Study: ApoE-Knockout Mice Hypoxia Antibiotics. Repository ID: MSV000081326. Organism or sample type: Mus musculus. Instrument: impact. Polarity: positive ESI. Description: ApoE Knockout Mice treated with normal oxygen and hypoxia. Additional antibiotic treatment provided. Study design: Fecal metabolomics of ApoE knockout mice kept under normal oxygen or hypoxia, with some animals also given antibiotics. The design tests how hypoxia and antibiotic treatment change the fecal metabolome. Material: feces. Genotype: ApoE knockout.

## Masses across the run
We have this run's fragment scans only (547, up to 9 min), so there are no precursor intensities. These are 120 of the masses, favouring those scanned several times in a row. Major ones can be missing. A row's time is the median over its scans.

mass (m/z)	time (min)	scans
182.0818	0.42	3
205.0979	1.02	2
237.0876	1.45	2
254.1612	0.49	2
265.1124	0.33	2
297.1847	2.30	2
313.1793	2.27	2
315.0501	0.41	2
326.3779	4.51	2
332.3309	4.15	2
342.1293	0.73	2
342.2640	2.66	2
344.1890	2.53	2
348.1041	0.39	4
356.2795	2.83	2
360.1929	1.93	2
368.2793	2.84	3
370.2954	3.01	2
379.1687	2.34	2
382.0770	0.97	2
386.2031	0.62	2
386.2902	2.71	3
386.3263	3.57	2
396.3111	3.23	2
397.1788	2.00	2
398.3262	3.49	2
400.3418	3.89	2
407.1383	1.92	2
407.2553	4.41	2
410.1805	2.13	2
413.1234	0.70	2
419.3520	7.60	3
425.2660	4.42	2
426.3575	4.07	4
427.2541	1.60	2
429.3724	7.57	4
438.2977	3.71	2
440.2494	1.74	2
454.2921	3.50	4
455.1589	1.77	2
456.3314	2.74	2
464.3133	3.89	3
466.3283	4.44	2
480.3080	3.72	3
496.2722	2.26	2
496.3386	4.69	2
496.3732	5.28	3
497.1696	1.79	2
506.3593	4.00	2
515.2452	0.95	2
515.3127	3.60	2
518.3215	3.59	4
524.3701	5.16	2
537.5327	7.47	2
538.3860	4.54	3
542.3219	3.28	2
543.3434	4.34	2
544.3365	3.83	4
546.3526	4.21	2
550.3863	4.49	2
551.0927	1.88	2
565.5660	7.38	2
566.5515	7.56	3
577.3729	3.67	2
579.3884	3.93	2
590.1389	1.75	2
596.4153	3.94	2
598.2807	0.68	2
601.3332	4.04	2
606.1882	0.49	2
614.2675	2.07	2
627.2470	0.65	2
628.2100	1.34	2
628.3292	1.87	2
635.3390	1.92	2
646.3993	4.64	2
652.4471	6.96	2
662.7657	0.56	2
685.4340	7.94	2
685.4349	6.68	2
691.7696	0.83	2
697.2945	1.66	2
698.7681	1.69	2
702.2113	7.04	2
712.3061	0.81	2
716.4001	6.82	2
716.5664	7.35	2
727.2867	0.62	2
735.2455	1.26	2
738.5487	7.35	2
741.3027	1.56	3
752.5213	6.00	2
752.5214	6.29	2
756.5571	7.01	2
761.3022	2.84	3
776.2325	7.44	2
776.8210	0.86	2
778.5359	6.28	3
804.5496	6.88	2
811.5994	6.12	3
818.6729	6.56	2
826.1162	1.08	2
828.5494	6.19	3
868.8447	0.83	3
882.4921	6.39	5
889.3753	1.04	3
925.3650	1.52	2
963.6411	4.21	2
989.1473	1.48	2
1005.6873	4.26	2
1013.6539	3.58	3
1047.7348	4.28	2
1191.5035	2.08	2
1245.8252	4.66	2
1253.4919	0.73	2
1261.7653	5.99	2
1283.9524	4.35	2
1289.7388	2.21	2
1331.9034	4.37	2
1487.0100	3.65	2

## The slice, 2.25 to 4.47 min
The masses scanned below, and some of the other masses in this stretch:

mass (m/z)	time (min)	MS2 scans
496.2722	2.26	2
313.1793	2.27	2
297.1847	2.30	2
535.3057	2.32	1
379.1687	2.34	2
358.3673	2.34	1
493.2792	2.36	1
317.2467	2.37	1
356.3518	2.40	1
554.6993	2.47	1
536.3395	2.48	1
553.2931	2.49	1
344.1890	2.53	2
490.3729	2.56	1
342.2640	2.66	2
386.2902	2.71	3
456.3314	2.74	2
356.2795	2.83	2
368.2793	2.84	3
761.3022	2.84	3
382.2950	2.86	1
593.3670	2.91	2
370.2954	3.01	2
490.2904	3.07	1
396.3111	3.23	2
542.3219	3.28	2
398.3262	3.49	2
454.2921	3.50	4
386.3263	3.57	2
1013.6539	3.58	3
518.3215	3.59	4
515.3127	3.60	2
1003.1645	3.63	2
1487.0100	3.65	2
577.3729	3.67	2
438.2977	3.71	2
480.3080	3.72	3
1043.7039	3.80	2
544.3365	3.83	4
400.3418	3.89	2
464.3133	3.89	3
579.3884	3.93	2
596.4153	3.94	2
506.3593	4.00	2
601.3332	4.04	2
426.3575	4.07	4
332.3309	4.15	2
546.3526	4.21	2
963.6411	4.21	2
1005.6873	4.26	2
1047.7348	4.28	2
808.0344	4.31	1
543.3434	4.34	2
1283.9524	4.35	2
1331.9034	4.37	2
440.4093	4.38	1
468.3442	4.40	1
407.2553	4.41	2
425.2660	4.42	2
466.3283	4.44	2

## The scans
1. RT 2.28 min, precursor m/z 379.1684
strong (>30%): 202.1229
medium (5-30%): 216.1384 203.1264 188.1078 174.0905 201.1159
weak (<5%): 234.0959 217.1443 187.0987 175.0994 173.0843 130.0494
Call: Ion C19H27N2O4S+, likely [M+H]+ of C19H26N2O4S; structure open. This scan alone may not settle the call. Estimated probability 0.73.
Fragment ions: m/z 174.0905 C11H12NO+; m/z 188.1078 C12H14NO+; m/z 202.1229 C13H16NO+; m/z 216.1384 C14H18NO+; m/z 234.0959 C13H16NOS+

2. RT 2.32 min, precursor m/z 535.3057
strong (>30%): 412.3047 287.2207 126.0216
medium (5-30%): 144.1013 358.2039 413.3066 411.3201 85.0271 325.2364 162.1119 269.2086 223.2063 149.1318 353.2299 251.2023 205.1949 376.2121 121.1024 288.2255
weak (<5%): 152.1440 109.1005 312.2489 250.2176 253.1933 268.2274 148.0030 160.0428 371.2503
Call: Ion C25H47N2O8S+, likely [M+H]+ of C25H46N2O8S; structure open. This scan alone may not settle the call. Estimated probability 0.72.
Fragment ions: m/z 85.0271 C4H5O2+; m/z 109.1005 C8H13+; m/z 126.0216 C2H8NO3S+; m/z 144.1013 C7H14NO2+; m/z 149.1318 C11H17+; m/z 152.1440 C10H18N+; m/z 160.0428 C6H10NO2S+; m/z 162.1119 C7H16NO3+; m/z 205.1949 C15H25+; m/z 223.2063 C15H27O+; m/z 250.2176 C16H28NO+; m/z 253.1933 C19H25+; m/z 268.2274 C16H30NO2+; m/z 269.2086 C16H29O3+; m/z 287.2207 C16H31O4+; m/z 325.2364 C19H33O4+; m/z 358.2039 C18H32NO4S+; m/z 371.2503 C23H35N2S+; m/z 376.2121 C18H34NO5S+; m/z 411.3201 C23H43N2O4+; m/z 412.3047 C23H42NO5+
Chance of each structure for C25H46N2O8S [M+H]+: C[N+](C)(C)CC(CC(=O)[O-])OC(=O)CCCCCCCC=CCCCCCC(=O)NCCS(=O)(=O)O (in silico) (16%); none of these (84%)

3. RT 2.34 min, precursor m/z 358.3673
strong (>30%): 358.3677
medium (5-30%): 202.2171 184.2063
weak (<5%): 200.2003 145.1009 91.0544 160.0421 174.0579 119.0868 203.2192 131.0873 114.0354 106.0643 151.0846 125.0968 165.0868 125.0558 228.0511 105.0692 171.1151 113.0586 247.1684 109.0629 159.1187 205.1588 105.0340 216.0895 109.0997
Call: Best ion formula, uncertain: C22H48NO2+. Estimated probability 0.80.
Fragment ions: m/z 125.0968 C8H13O+; m/z 184.2063 C12H26N+; m/z 200.2003 C12H26NO+; m/z 202.2171 C12H28NO+; m/z 358.3677 C22H48NO2+ precursor

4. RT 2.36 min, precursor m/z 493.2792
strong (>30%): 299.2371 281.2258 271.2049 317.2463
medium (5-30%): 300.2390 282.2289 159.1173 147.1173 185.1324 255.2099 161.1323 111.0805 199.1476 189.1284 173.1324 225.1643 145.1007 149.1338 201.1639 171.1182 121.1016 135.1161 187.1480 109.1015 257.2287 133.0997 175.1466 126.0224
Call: Best ion formula, uncertain: C27H41O8+. Estimated probability 0.73. Likely class: Steroids and steroid derivatives.
Fragment ions: m/z 109.1015 C8H13+; m/z 111.0805 C7H11O+; m/z 121.1016 C9H13+; m/z 133.0997 C10H13+; m/z 135.1161 C10H15+; m/z 145.1007 C11H13+; m/z 147.1173 C11H15+; m/z 159.1173 C12H15+; m/z 161.1323 C12H17+; m/z 173.1324 C13H17+; m/z 175.1466 C13H19+; m/z 185.1324 C14H17+; m/z 187.1480 C14H19+; m/z 189.1284 C13H17O+; m/z 199.1476 C15H19+; m/z 201.1639 C15H21+; m/z 225.1643 C17H21+; m/z 255.2099 C19H27+; m/z 271.2049 C19H27O+; m/z 281.2258 C21H29+; m/z 299.2371 C21H31O+; m/z 317.2463 C21H33O2+
Chance of each structure: CC(=O)C1CCC2C3CC=C4CC(OC5OC(C(=O)O)C(O)C(O)C5O)CCC4(C)C3CCC12C as [M+H]+ (in silico) (9%); 17alpha-hydroxypregnanolone glucuronide, CC(=O)C1(O)CCC2C3CCC4CC(OC5OC(C(=O)O)C(O)C(O)C5O)CCC4(C)C3CCC21C as [M+H-H2O]+ (3%); none of these (88%)

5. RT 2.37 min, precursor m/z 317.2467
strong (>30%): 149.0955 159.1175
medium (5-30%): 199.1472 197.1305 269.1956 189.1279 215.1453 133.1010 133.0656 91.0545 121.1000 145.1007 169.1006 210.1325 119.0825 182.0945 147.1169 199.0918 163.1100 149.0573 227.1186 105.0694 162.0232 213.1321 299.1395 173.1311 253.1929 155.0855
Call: Best ion formula, uncertain: C21H33O2+. Some main peaks are unassigned, so the spectrum may be mixed.

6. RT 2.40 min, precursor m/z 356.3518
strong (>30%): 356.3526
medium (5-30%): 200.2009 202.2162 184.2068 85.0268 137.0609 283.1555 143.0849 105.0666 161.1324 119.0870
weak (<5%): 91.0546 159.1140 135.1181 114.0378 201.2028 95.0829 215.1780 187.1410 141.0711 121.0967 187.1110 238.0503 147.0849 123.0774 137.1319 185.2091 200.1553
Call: The ion is C22H46NO2+. This scan alone may not settle the call.

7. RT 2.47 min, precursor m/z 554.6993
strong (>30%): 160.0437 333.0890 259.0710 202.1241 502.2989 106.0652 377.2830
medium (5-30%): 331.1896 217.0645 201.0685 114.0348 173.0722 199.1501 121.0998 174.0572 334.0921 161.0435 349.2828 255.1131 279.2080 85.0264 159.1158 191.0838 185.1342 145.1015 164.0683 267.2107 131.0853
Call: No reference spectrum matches. No formula scored well. Fragments with one fitting formula: 145.1015 C11H13+, 131.0853 C10H11+, 106.0652 C7H8N+.

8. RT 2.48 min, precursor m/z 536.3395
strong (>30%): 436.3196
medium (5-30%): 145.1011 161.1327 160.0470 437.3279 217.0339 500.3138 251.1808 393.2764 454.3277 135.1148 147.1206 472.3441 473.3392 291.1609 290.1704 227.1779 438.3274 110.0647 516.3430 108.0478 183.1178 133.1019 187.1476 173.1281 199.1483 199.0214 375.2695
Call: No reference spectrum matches. No formula scored well. Fragments with one fitting formula: 161.1327 C12H17+, 145.1011 C11H13+, 133.1019 C10H13+.

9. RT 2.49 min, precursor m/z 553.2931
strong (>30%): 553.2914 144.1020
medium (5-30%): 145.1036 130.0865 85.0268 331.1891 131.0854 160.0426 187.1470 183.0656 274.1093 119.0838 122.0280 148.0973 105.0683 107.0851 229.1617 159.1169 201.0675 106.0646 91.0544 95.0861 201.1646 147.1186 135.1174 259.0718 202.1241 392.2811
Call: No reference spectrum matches. No formula scored well. Fragments with one fitting formula: 159.1169 C12H15+, 148.0973 C6H14NO3+, 135.1174 C10H15+, 131.0854 C10H11+, 130.0865 C6H12NO2+, 107.0851 C8H11+, 106.0646 C7H8N+, 95.0861 C7H11+, 91.0544 C7H7+. Commonly read as 91.0544 (benzyl or tropylium), though other structures fit.

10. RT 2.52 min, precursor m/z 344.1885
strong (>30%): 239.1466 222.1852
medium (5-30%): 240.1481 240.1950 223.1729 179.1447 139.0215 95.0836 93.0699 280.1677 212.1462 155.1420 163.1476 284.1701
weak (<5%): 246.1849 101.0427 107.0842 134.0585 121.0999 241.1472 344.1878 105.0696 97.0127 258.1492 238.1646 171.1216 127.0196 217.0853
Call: Best ion formula, uncertain: C17H30NO4S+. Estimated probability 0.57.
Fragment ions: m/z 93.0699 C7H9+; m/z 101.0427 C5H9S+; m/z 139.0215 C7H7OS+; m/z 155.1420 C10H19O+; m/z 163.1476 C12H19+; m/z 212.1462 C12H22NS+; m/z 222.1852 C14H24NO+; m/z 239.1466 C14H23OS+; m/z 240.1950 C14H26NO2+; m/z 246.1849 C16H24NO+; m/z 344.1878 C17H30NO4S+ precursor

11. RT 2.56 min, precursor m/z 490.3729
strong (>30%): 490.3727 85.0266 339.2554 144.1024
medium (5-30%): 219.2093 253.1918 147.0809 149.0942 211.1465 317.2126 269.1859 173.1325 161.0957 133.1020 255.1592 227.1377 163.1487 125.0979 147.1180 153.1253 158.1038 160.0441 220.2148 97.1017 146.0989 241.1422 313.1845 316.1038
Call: Best ion formula, uncertain: C26H52NO7+. This scan alone may not settle the call.

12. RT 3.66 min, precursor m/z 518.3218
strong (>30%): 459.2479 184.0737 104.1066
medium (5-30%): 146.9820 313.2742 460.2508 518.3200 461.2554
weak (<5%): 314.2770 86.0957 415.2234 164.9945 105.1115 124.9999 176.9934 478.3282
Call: C24H50NO7P, [M+Na]+: LPC 16:0 or an isomer (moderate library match). The spectrum gives chain length, not branching or attachment site. Compound class: lysophosphatidylcholine.
Fragment ions: m/z 86.0957 C5H12N+; m/z 104.1066 C5H14NO+; m/z 146.9820 C2H5NaO4P+; m/z 313.2742 C19H37O3+; m/z 459.2479 C21H41NaO7P+; m/z 518.3200 C24H50NNaO7P+ precursor

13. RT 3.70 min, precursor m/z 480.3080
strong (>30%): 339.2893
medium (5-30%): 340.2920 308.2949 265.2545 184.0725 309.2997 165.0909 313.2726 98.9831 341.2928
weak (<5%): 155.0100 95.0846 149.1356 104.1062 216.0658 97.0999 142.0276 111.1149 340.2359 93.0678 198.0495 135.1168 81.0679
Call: The ion is C23H47NO7P+. Estimated probability 1.00. Likely class: Glycerophospholipids.
Fragment ions: m/z 98.9831 H4O4P+; m/z 155.0100 C3H8O5P+; m/z 165.0909 C10H13O2+; m/z 184.0725 C5H15NO4P+; m/z 308.2949 C20H38NO+; m/z 313.2726 C19H37O3+; m/z 339.2893 C21H39O3+

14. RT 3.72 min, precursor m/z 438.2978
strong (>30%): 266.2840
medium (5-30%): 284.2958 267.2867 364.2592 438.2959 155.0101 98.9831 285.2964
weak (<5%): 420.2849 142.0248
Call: Lipid LPE O-16:1 (C21H44NO6P, [M+H]+), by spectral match. Double-bond position and branching are not determined. Belongs to ether lysophosphatidylethanolamine.
Fragment ions: m/z 98.9831 H4O4P+; m/z 155.0101 C3H8O5P+; m/z 266.2840 C18H36N+; m/z 284.2958 C18H38NO+; m/z 364.2592 C18H39NO4P+; m/z 420.2849 C21H43NO5P+; m/z 438.2959 C21H45NO6P+ precursor

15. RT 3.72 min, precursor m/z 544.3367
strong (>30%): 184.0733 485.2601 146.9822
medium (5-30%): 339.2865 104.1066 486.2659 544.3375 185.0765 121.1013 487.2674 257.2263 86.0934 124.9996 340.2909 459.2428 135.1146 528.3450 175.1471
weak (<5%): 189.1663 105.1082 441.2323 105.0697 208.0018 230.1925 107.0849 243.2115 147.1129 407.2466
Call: The ion is C26H52NNaO7P+. Estimated probability 1.00. Likely class: Glycerophospholipids.
Fragment ions: m/z 104.1066 C5H14NO+; m/z 105.0697 C8H9+; m/z 121.1013 C9H13+; m/z 146.9822 C2H5NaO4P+; m/z 175.1471 C13H19+; m/z 257.2263 C19H29+; m/z 485.2601 C23H43NaO7P+; m/z 544.3375 C26H52NNaO7P+ precursor

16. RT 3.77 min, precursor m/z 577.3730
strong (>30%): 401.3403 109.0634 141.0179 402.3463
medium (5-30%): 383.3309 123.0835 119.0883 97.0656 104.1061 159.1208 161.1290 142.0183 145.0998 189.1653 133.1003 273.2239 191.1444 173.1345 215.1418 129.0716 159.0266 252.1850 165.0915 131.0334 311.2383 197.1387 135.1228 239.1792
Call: The ion is C33H53O8+. Estimated probability 0.95.
Fragment ions: m/z 97.0656 C6H9O+; m/z 109.0634 C7H9O+; m/z 131.0334 C5H7O4+; m/z 133.1003 C10H13+; m/z 141.0179 C6H5O4+; m/z 145.0998 C11H13+; m/z 165.0915 C10H13O2+; m/z 215.1418 C15H19O+; m/z 239.1792 C18H23+; m/z 252.1850 C19H24+•; m/z 311.2383 C22H31O+; m/z 383.3309 C27H43O+; m/z 401.3403 C27H45O2+

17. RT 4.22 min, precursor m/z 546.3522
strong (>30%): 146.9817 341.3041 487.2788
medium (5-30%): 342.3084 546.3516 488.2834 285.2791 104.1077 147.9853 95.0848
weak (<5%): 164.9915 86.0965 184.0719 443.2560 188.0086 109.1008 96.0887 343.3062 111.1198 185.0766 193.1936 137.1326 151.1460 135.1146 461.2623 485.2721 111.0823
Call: Probably LPC 18:0, C26H54NO7P, as [M+Na]+. Estimated probability 0.75.
Fragment ions: m/z 95.0848 C7H11+; m/z 104.1077 C5H14NO+; m/z 146.9817 C2H5NaO4P+; m/z 285.2791 C18H37O2+; m/z 341.3041 C21H41O3+; m/z 487.2788 C23H45NaO7P+; m/z 546.3516 C26H54NNaO7P+ precursor

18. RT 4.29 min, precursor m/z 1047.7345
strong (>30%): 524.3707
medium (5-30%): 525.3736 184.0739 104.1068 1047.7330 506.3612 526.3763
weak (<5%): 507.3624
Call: Appears at about the same time as scan 17, and together they fit one molecule, C26H54NO7P, as [M+Na]+ there and [2M+H]+ here. So this ion is probably C52H109N2O14P2+.

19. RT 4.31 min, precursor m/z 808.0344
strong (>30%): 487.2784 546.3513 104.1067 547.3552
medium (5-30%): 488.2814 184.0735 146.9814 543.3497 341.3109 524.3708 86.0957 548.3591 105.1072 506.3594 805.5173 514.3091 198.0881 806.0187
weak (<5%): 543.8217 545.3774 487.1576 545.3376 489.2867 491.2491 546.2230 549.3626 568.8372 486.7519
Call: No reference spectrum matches. No formula scored well. Fragments with one fitting formula: 104.1067 C5H14NO+, 86.0957 C5H12N+. Commonly read as 104.1067 (choline), though other structures fit.

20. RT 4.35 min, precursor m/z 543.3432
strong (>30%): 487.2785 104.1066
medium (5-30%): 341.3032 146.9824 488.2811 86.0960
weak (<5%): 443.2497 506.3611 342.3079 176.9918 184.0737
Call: A weak lead: LPS 18:0, C24H48NO9P, [M+NH4]+. This ion alone may not settle the call. Estimated probability 0.69.
Fragment ions: m/z 86.0960 C5H12N+; m/z 104.1066 C5H14NO+; m/z 341.3032 C21H41O3+; m/z 443.2497 C18H40N2O8P+; m/z 487.2785 C20H44N2O9P+

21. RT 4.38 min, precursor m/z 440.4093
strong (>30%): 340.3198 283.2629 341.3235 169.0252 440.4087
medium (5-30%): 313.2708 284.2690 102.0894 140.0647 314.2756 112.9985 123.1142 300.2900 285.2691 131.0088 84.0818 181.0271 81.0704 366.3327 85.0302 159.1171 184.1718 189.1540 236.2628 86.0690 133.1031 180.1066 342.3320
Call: Best ion formula, uncertain: C27H54NO3+. Estimated probability 0.56.
Fragment ions: m/z 81.0704 C6H9+; m/z 84.0818 C5H10N+; m/z 159.1171 C12H15+; m/z 283.2629 C18H35O2+; m/z 300.2900 C18H38NO2+; m/z 313.2708 C19H37O3+; m/z 340.3198 C21H42NO2+; m/z 440.4087 C27H54NO3+ precursor

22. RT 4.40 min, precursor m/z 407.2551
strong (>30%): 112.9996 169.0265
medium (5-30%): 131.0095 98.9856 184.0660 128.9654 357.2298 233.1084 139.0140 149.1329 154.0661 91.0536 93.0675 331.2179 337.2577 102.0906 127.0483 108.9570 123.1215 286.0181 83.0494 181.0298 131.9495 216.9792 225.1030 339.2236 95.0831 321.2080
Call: Ion C20H40O6P+, likely [M+H]+ of C20H39O6P; structure open. This scan alone may not settle the call. Estimated probability 0.76.
Fragment ions: m/z 83.0494 C5H7O+; m/z 91.0536 C7H7+; m/z 112.9996 CH6O4P+; m/z 131.0095 CH8O5P+; m/z 139.0140 C3H8O4P+; m/z 149.1329 C11H17+; m/z 169.0265 C4H10O5P+
Chance of each structure: CCCCCCCCCCCCCCCC(=O)OCC1COP(=O)(OC)O1 as [M+H]+ (in silico) (11%); CCCCCCCCCCCCCCCC(=O)OCC(O)COP(=O)(O)OC as [M+H-H2O]+ (6%); none of these (83%)

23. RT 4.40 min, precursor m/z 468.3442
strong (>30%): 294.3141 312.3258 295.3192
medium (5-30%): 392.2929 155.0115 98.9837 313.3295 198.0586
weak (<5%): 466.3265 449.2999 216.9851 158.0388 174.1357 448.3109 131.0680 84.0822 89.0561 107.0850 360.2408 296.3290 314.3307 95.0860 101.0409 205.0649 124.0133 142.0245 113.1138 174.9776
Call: Probably LPE O-18:0, C23H50NO6P, as [M+H]+. Estimated probability 0.84.
Fragment ions: m/z 98.9837 H4O4P+; m/z 107.0850 C8H11+; m/z 294.3141 C20H40N+; m/z 312.3258 C20H42NO+; m/z 392.2929 C20H43NO4P+

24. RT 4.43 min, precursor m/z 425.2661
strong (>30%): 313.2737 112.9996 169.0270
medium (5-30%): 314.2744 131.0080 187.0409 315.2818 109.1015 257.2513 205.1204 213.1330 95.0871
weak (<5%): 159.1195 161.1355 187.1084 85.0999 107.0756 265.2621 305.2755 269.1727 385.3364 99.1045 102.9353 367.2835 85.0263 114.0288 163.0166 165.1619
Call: [M+H]+ of C20H41O7P; a weak lead is CCCCCCCCCCCCCCCC(=O)OCC(O)COP(=O)(O)OC or something close to it. Estimated probability 0.58. Likely class: Glycerophospholipids.
Fragment ions: m/z 85.0999 C6H13+; m/z 109.1015 C8H13+; m/z 112.9996 CH6O4P+; m/z 205.1204 C13H17O2+; m/z 313.2737 C19H37O3+

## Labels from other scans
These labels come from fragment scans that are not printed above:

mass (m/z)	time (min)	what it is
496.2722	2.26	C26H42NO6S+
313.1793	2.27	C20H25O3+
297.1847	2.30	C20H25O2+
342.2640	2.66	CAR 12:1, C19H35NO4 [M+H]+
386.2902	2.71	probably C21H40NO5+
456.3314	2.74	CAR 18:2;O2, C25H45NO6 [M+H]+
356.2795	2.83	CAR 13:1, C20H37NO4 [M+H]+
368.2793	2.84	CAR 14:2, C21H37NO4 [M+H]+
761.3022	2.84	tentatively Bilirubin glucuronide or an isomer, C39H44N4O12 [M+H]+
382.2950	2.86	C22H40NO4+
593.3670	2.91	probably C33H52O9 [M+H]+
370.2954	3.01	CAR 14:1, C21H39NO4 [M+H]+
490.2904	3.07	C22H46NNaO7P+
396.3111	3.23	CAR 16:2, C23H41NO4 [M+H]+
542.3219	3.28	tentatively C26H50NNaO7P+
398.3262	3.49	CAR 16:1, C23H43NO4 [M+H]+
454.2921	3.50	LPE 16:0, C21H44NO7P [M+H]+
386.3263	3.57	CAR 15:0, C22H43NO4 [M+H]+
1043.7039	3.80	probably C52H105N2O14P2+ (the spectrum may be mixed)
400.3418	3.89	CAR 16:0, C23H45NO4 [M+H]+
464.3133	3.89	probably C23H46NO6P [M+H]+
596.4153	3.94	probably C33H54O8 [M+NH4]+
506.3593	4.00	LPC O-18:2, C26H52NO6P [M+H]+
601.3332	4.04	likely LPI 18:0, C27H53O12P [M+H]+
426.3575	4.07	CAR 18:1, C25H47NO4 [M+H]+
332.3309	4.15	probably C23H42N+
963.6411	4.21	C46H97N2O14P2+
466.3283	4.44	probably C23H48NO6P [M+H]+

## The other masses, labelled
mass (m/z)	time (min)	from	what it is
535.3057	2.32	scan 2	probably C25H46N2O8S [M+H]+
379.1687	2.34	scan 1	probably C19H26N2O4S [M+H]+
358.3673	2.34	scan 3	tentatively C22H48NO2+
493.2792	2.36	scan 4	tentatively C27H41O8+
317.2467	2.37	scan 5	tentatively C21H33O2+ (the spectrum may be mixed)
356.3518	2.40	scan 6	probably C22H46NO2+
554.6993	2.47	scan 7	unknown
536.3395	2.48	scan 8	unknown
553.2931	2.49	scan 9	unknown
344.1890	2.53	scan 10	tentatively C17H30NO4S+
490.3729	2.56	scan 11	tentatively C26H52NO7+
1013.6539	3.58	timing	probably [2M+Na]+ of the molecule that gives 518.3215 (tentatively LPC 16:0 or an isomer)
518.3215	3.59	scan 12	tentatively LPC 16:0 or an isomer, C24H50NO7P [M+Na]+
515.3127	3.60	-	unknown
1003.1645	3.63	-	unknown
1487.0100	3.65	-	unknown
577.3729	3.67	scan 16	C33H53O8+
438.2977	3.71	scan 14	putatively LPE O-16:1, C21H44NO6P [M+H]+
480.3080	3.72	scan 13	C23H47NO7P+
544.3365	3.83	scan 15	C26H52NNaO7P+
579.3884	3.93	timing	probably [M+H]+ of the molecule that gives 596.4153 (C33H54O8)
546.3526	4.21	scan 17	likely LPC 18:0, C26H54NO7P [M+Na]+
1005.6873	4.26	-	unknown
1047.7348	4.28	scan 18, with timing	probably [2M+H]+ of the molecule that gives 546.3526 (likely LPC 18:0)
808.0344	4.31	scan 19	unknown
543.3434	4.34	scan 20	tentatively LPS 18:0, C24H48NO9P [M+NH4]+
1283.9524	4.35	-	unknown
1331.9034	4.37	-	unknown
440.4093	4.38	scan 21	tentatively C27H54NO3+
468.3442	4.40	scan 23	likely LPE O-18:0, C23H50NO6P [M+H]+
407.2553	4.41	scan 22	probably C20H39O6P [M+H]+
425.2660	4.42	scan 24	tentatively CCCCCCCCCCCCCCCC(=O)OCC(O)COP(=O)(O)OC or an isomer, C20H41O7P [M+H]+

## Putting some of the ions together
- At 3.59 min, 2 masses probably come from one molecule, tentatively LPC 16:0 or an isomer (C24H50NO7P): 518.3215 [M+Na]+ and 1013.6539 [2M+Na]+.
- At 3.94 min, 2 masses probably come from one molecule, C33H54O8: 596.4153 [M+NH4]+ and 579.3884 [M+H]+.
- At 4.21 min, 2 masses probably come from one molecule, likely LPC 18:0 (C26H54NO7P): 546.3526 [M+Na]+ and 1047.7348 [2M+H]+.